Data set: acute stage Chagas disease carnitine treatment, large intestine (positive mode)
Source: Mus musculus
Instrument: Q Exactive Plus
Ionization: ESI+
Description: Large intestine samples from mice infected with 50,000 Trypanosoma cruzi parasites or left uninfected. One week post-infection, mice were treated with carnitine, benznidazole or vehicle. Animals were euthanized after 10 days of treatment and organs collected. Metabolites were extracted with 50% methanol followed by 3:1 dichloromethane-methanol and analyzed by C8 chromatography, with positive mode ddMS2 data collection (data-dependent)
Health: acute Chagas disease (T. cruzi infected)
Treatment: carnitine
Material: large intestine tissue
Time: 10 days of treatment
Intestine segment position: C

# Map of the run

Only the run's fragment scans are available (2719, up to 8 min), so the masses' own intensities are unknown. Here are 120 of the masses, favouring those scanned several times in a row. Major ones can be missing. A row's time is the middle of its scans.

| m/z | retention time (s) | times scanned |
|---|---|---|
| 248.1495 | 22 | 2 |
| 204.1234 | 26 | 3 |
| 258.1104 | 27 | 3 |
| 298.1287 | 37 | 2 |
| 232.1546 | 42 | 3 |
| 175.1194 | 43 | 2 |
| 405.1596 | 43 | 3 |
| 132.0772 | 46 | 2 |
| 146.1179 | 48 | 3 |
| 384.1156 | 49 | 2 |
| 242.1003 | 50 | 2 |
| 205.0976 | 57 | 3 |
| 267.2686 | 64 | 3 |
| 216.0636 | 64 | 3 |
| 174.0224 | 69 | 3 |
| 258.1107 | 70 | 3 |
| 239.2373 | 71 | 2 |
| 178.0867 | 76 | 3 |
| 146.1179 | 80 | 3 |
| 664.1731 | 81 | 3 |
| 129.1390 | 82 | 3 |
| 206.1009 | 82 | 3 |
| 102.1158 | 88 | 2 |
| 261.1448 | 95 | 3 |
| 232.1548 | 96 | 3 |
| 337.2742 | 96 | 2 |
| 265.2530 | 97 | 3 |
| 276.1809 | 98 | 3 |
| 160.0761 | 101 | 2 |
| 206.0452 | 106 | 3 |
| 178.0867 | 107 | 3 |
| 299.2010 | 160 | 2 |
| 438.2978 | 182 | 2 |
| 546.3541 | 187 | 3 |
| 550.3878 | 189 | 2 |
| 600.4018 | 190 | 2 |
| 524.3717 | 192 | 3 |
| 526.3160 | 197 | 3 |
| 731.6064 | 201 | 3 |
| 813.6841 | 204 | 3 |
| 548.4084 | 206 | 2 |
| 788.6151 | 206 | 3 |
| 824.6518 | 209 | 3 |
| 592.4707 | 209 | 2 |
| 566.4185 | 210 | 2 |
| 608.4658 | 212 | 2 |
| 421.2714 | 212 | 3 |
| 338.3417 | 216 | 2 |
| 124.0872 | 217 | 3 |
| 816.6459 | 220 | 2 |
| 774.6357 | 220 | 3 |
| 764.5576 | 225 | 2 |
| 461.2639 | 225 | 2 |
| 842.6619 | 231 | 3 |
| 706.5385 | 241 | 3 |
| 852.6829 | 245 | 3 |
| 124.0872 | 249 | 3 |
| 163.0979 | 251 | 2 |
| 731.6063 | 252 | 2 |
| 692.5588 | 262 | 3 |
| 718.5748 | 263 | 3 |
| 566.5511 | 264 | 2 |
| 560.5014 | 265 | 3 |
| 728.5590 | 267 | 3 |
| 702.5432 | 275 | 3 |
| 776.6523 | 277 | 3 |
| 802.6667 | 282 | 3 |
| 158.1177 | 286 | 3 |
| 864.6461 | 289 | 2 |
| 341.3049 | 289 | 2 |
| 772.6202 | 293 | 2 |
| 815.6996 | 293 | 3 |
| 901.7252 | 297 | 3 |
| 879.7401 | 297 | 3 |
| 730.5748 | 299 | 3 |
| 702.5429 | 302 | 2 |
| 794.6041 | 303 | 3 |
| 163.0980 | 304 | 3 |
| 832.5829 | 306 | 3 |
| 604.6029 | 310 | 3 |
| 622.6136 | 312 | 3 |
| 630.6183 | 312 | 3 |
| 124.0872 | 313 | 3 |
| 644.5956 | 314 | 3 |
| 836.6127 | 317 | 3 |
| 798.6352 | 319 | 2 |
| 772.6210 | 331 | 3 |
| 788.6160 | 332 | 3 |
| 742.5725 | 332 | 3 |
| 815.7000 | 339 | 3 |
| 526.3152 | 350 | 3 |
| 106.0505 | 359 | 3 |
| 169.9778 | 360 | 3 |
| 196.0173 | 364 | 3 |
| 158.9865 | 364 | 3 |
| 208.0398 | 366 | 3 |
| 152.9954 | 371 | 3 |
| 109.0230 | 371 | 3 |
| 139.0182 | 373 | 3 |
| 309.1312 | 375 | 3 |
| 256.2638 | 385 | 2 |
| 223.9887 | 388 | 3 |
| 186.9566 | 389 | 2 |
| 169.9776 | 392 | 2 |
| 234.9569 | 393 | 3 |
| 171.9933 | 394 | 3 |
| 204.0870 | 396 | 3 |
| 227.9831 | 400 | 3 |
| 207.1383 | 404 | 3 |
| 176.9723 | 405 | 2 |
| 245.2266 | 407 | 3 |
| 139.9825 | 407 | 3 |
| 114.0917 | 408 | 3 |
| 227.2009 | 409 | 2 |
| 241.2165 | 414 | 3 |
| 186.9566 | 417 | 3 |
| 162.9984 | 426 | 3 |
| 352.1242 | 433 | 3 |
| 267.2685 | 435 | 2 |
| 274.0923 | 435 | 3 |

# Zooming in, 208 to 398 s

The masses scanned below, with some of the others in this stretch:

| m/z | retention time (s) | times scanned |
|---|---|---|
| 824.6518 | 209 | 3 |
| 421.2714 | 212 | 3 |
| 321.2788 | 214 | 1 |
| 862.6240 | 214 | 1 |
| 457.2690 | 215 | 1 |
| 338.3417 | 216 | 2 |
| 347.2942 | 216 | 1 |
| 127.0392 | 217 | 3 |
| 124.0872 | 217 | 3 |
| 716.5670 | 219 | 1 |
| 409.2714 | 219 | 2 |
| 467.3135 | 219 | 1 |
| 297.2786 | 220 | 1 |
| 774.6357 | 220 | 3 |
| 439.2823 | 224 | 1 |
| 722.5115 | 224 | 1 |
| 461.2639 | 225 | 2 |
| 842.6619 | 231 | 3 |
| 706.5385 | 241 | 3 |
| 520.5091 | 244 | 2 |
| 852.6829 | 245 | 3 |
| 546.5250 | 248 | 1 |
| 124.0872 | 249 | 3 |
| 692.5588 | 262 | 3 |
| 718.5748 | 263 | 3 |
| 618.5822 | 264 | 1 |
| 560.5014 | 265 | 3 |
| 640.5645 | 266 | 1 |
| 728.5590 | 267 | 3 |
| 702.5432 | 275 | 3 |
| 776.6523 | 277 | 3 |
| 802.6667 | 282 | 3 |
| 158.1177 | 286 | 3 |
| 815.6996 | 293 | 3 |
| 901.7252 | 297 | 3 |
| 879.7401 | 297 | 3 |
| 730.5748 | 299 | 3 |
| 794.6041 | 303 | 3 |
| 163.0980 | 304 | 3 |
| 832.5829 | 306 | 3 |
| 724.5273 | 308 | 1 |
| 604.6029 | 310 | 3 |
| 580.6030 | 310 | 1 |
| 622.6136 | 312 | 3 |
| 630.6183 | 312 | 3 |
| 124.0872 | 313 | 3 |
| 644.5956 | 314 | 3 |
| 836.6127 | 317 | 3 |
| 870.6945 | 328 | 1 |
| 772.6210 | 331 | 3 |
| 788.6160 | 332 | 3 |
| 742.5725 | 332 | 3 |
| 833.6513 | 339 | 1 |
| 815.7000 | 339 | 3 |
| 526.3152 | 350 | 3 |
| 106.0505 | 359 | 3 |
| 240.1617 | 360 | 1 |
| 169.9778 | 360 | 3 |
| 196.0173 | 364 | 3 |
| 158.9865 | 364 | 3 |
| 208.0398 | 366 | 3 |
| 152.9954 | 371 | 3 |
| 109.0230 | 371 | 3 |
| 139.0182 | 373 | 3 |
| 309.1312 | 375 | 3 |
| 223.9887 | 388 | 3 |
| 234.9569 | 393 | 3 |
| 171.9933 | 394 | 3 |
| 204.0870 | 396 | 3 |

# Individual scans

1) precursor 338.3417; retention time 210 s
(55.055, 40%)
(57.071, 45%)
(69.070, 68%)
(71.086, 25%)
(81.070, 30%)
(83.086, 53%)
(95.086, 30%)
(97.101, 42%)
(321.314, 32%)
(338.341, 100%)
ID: Ion C22H44NO+, likely [M+H]+ of C22H43NO; structure open. Class: Fatty Acyls.
Peak formulas, by exact mass:
55.055 C4H7+
57.071 C4H9+
69.070 C5H9+
71.086 C5H11+
81.070 C6H9+
83.086 C6H11+
95.086 C7H11+
97.101 C7H13+
338.341 precursor

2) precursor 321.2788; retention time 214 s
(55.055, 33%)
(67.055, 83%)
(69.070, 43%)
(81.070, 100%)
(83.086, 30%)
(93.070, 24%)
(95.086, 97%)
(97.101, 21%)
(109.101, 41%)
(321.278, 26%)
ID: A weak lead: FA 20:2;O methyl ester, C21H38O3, [M+H-H2O]+.
Peak formulas, by exact mass:
55.055 C4H7+
67.055 C5H7+
69.070 C5H9+
81.070 C6H9+
83.086 C6H11+
93.070 C7H9+
95.086 C7H11+
97.101 C7H13+
109.101 C8H13+
321.278 precursor

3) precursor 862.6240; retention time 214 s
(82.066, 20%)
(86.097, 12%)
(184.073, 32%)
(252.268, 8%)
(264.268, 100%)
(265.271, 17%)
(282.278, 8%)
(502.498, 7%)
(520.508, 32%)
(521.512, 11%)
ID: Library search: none. No formula scored well. By mass alone: 86.097 C5H12N+, 82.066 C5H8N+.

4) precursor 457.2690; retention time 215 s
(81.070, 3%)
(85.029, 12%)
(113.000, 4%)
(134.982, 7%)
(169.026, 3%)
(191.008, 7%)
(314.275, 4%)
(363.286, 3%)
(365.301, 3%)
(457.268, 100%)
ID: Ion formula probably C22H43NaO6P+. This ion alone may not settle the call.
Peak formulas, by exact mass:
81.070 C6H9+
85.029 C4H5O2+
134.982 CH5NaO4P+
191.008 C4H9NaO5P+
457.268 precursor

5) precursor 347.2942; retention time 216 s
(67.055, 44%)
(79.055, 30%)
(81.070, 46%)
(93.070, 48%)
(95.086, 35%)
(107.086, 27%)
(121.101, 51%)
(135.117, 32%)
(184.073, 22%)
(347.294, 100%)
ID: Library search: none. No formula scored well. By mass alone: 135.117 C10H15+, 121.101 C9H13+, 107.086 C8H11+, 95.086 C7H11+, 93.070 C7H9+, 81.070 C6H9+, 79.055 C6H7+, 67.055 C5H7+.

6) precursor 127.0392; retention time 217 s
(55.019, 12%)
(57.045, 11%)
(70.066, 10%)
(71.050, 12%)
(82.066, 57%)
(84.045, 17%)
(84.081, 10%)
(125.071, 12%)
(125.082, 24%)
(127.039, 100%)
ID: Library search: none. No formula scored well. By mass alone: 71.050 C4H7O+, 57.045 C2H5N2+, 55.019 C3H3O+.

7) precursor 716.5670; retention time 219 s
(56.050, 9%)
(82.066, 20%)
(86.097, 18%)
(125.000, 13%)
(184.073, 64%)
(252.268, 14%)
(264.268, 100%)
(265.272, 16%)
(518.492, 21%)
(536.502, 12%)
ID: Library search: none. No formula scored well. Neutral losses: C6H12O6 to 536.502. By mass alone: 86.097 C5H12N+, 82.066 C5H8N+, 56.050 C3H6N+.

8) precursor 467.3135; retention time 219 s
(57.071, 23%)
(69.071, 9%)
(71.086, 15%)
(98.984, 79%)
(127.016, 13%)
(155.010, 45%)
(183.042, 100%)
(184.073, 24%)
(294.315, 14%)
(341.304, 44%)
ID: Ion C23H48O7P+, likely [M+H]+ of C23H47O7P; structure open.
Possible structures for C23H47O7P [M+H]+ (probability):
CCCCCCCCCCCCCCCCCC(=O)OCC(O)COP(=O)(O)OCC (in silico): 0.17
none of these: 0.83
Peak formulas, by exact mass:
57.071 C4H9+
69.071 C5H9+
71.086 C5H11+
98.984 H4O4P+
127.016 C2H8O4P+
155.010 C3H8O5P+
183.042 C5H12O5P+

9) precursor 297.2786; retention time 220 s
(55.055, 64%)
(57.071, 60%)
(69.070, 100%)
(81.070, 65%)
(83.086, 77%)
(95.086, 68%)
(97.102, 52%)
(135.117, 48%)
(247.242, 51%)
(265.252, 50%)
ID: A weak lead: FA 18:1 methyl ester, C19H36O2, [M+H]+.
Peak formulas, by exact mass:
55.055 C4H7+
57.071 C4H9+
69.070 C5H9+
81.070 C6H9+
83.086 C6H11+
95.086 C7H11+
97.102 C7H13+
135.117 C10H15+
247.242 C18H31+

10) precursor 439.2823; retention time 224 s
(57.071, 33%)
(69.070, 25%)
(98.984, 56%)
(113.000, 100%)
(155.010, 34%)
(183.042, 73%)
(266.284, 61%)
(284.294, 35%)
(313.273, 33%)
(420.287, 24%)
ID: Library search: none. No formula scored well. By mass alone: 69.070 C5H9+, 57.071 C4H9+.

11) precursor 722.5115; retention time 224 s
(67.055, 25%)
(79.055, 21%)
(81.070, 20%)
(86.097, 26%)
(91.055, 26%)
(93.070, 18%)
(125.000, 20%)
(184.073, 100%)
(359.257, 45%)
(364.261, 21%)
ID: Ion formula probably C41H73NO7P+. Class: Glycerophospholipids.
Peak formulas, by exact mass:
67.055 C5H7+
79.055 C6H7+
81.070 C6H9+
86.097 C5H12N+
91.055 C7H7+
93.070 C7H9+
125.000 C2H6O4P+
184.073 C5H15NO4P+
359.257 C23H35O3+
364.261 C18H39NO4P+

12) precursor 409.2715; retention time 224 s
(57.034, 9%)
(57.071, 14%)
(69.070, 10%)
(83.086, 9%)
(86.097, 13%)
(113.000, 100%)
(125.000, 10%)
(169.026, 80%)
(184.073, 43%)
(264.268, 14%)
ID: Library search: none. No formula scored well. By mass alone: 86.097 C5H12N+, 83.086 C6H11+, 69.070 C5H9+, 57.071 C4H9+, 57.034 C3H5O+.

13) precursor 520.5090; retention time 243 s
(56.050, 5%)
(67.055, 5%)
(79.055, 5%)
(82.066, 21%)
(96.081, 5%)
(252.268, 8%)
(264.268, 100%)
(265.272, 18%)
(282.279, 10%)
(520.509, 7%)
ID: Composition C34H66NO2+; not identified further.

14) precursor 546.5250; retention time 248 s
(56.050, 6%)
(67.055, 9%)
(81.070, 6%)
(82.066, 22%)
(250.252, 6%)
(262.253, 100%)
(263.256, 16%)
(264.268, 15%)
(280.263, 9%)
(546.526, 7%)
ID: Composition C36H68NO2+; not identified further.
Peak formulas, by exact mass:
56.050 C3H6N+
67.055 C5H7+
81.070 C6H9+
82.066 C5H8N+
262.253 C18H32N+
546.526 precursor

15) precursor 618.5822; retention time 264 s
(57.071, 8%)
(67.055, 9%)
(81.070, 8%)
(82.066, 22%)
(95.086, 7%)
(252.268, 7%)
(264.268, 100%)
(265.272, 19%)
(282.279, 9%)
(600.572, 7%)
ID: The fragments point to ceramide: Cer 18:1;O2/22:2, C40H75NO3, [M+H]+.
Peak formulas, by exact mass:
57.071 C4H9+
67.055 C5H7+
81.070 C6H9+
82.066 C5H8N+
95.086 C7H11+
252.268 C17H34N+
264.268 C18H34N+
282.279 C18H36NO+
600.572 C40H74NO2+ (H2O lost)

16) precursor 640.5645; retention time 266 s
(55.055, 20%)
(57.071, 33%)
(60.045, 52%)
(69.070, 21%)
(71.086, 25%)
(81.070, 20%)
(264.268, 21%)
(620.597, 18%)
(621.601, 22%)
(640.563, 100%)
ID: Elutes with scan 15, and the two masses fit one molecule, C40H75NO3, as [M+H]+ there and [M+Na]+ here. [M+Na]+ of Cer 40:3;O2, C40H75NO3. This ion alone may not settle the call.
Peak formulas, by exact mass:
55.055 C4H7+
57.071 C4H9+
60.045 C2H6NO+
69.070 C5H9+
71.086 C5H11+
81.070 C6H9+
264.268 C16H35NNa+
640.563 precursor

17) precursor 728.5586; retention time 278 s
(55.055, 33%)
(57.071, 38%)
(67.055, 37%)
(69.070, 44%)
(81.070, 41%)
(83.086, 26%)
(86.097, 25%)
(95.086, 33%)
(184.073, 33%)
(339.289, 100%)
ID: Composition C39H80NNaO7P+; not identified further. This ion alone may not settle the call.
Peak formulas, by exact mass:
55.055 C4H7+
57.071 C4H9+
67.055 C5H7+
69.070 C5H9+
81.070 C6H9+
83.086 C6H11+
86.097 C5H12N+
95.086 C7H11+

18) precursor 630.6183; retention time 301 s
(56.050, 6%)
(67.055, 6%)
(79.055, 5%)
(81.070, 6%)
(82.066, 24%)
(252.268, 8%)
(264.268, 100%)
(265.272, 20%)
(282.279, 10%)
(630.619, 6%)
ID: Composition C42H80NO2+; not identified further.
Peak formulas, by exact mass:
56.050 C3H6N+
67.055 C5H7+
79.055 C6H7+
81.070 C6H9+
82.066 C5H8N+
252.268 C17H34N+
264.268 C18H34N+
282.279 C18H36NO+
630.619 precursor

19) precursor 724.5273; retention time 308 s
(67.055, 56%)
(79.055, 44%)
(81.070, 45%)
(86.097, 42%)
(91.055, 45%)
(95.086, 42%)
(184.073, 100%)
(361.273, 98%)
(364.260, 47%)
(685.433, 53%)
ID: Composition C39H76NNaO7P+; not identified further. This ion alone may not settle the call.
Peak formulas, by exact mass:
67.055 C5H7+
79.055 C6H7+
81.070 C6H9+
86.097 C5H12N+
91.055 C7H7+
95.086 C7H11+

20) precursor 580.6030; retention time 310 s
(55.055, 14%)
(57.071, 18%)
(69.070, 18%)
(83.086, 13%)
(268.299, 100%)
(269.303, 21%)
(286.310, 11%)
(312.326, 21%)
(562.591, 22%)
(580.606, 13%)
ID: Ion C38H78NO2+, likely [M+H]+ of C38H77NO2; structure open.

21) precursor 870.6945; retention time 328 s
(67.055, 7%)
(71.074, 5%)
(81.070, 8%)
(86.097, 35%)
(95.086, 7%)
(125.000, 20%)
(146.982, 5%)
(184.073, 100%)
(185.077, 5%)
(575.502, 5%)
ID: Ion C50H97NO8P+, likely [M+H]+ of C50H96NO8P; structure open. This scan alone may not settle the call.
Peak formulas, by exact mass:
67.055 C5H7+
81.070 C6H9+
86.097 C5H12N+
95.086 C7H11+
125.000 C2H6O4P+
184.073 C5H15NO4P+
575.502 C37H67O4+

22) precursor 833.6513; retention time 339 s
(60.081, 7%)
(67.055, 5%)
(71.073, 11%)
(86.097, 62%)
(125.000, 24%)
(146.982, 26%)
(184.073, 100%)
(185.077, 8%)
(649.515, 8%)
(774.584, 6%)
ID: Composition C47H91N2NaO6P+; not identified further.
Peak formulas, by exact mass:
60.081 C3H10N+
67.055 C5H7+
86.097 C5H12N+
146.982 C2H5NaO4P+

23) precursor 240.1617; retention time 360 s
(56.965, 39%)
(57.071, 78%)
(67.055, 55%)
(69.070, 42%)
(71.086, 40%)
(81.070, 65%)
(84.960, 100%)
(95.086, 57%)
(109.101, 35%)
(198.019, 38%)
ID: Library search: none. No formula scored well. By mass alone: 81.070 C6H9+, 71.086 C5H11+, 69.070 C5H9+, 67.055 C5H7+, 57.071 C4H9+.

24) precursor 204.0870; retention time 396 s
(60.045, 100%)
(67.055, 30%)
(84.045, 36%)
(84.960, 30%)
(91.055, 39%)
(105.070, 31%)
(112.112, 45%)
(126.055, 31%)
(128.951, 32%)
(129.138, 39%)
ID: Ion formula probably C8H14NO5+.
Possible structures for C8H15NO6 [M+H-H2O]+ (probability):
N-acetylglucosamine, CC(=O)NC1C(O)OC(CO)C(O)C1O: 0.06
N-Acetyl-glucopyranosylamine, CC(=O)NC1OC(CO)C(O)C(O)C1O: 0.04
none of these: 0.90
Peak formulas, by exact mass:
60.045 C2H6NO+
67.055 C5H7+
84.045 C4H6NO+
91.055 C7H7+
126.055 C6H8NO2+ (C2H6O3 lost)

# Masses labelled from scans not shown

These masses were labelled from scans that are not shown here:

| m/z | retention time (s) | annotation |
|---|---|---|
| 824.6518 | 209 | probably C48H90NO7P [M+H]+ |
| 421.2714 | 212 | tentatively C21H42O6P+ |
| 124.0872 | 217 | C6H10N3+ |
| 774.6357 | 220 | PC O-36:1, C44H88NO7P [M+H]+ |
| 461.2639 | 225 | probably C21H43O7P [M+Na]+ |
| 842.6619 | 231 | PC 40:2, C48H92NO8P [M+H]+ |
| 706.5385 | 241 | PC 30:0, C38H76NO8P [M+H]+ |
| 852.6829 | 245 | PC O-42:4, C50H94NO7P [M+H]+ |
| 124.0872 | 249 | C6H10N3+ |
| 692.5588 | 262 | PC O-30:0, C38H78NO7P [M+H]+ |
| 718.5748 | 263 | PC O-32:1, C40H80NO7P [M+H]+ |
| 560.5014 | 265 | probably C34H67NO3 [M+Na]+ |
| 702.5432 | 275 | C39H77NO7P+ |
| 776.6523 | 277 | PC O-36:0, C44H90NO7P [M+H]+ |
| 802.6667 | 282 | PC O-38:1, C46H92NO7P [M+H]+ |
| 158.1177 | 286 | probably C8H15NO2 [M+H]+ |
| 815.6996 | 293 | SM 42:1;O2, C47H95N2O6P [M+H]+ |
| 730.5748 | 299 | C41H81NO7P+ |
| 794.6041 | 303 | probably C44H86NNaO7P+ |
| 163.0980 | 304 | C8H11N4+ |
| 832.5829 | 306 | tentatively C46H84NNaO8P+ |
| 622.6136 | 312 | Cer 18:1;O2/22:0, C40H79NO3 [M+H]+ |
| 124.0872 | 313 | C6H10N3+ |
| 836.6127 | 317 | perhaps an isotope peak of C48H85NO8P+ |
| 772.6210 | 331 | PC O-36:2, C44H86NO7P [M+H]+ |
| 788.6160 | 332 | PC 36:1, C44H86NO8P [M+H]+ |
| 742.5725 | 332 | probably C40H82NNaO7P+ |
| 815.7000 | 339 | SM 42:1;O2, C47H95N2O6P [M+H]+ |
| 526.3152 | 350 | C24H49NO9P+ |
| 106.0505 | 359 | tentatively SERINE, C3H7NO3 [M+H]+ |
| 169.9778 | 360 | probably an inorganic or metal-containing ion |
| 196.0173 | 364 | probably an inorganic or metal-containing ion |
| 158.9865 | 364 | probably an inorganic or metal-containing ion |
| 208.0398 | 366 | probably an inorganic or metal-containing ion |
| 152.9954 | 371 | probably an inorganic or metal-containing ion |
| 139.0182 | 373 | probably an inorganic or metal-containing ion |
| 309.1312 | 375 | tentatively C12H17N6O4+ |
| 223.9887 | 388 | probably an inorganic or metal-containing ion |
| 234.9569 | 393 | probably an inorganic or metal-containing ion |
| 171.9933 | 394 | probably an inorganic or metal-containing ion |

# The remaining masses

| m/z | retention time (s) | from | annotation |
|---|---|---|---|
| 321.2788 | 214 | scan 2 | tentatively FA 20:2;O methyl ester, C21H38O3 [M+H-H2O]+ |
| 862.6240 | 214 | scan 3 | unassigned |
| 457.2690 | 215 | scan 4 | tentatively C22H43NaO6P+ |
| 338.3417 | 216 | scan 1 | probably C22H43NO [M+H]+ |
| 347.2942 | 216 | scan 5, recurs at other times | unassigned (perhaps background, or a peak's tail) |
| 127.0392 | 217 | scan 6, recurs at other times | unassigned (perhaps background, or a peak's tail) |
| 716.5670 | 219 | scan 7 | unassigned |
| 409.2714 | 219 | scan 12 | unassigned |
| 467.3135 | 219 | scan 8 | probably C23H47O7P [M+H]+ |
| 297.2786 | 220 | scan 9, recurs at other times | tentatively FA 18:1 methyl ester, C19H36O2 [M+H]+ (perhaps background, or a peak's tail) |
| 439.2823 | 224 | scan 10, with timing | probably [M+H]+ of the molecule that gives 461.2639 (C21H43O7P) |
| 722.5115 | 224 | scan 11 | tentatively C41H73NO7P+ |
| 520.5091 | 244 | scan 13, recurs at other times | probably C34H66NO2+ (perhaps background, or a peak's tail) |
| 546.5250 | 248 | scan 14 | C36H68NO2+ |
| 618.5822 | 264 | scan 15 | Cer 18:1;O2/22:2, C40H75NO3 [M+H]+ |
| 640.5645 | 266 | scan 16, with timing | probably [M+Na]+ of the molecule that gives 618.5822 (Cer 18:1;O2/22:2) |
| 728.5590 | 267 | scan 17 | probably C39H80NNaO7P+ |
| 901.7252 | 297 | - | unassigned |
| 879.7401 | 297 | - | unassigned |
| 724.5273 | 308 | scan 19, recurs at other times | probably C39H76NNaO7P+ (perhaps background, or a peak's tail) |
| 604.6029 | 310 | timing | probably [M+H-H2O]+ of the molecule that gives 622.6136 (Cer 18:1;O2/22:0) |
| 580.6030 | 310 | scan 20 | probably C38H77NO2 [M+H]+ |
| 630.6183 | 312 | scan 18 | C42H80NO2+ |
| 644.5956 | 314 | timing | probably [M+Na]+ of the molecule that gives 622.6136 (Cer 18:1;O2/22:0) |
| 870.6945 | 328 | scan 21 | probably C50H96NO8P [M+H]+ |
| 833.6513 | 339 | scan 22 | C47H91N2NaO6P+ |
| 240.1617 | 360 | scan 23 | unassigned |
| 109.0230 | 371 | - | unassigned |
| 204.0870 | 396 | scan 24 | tentatively C8H14NO5+ |

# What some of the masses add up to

- At 225 s, 2 masses probably come from one molecule, C21H43O7P: 461.2639 [M+Na]+ and 439.2823 [M+H]+.
- At 264 s, 2 masses probably come from one molecule, Cer 18:1;O2/22:2 (C40H75NO3): 618.5822 [M+H]+ and 640.5645 [M+Na]+.
- At 312 s, 3 masses probably come from one molecule, Cer 18:1;O2/22:0 (C40H79NO3): 622.6136 [M+H]+, 644.5956 [M+Na]+ and 604.6029 [M+H-H2O]+.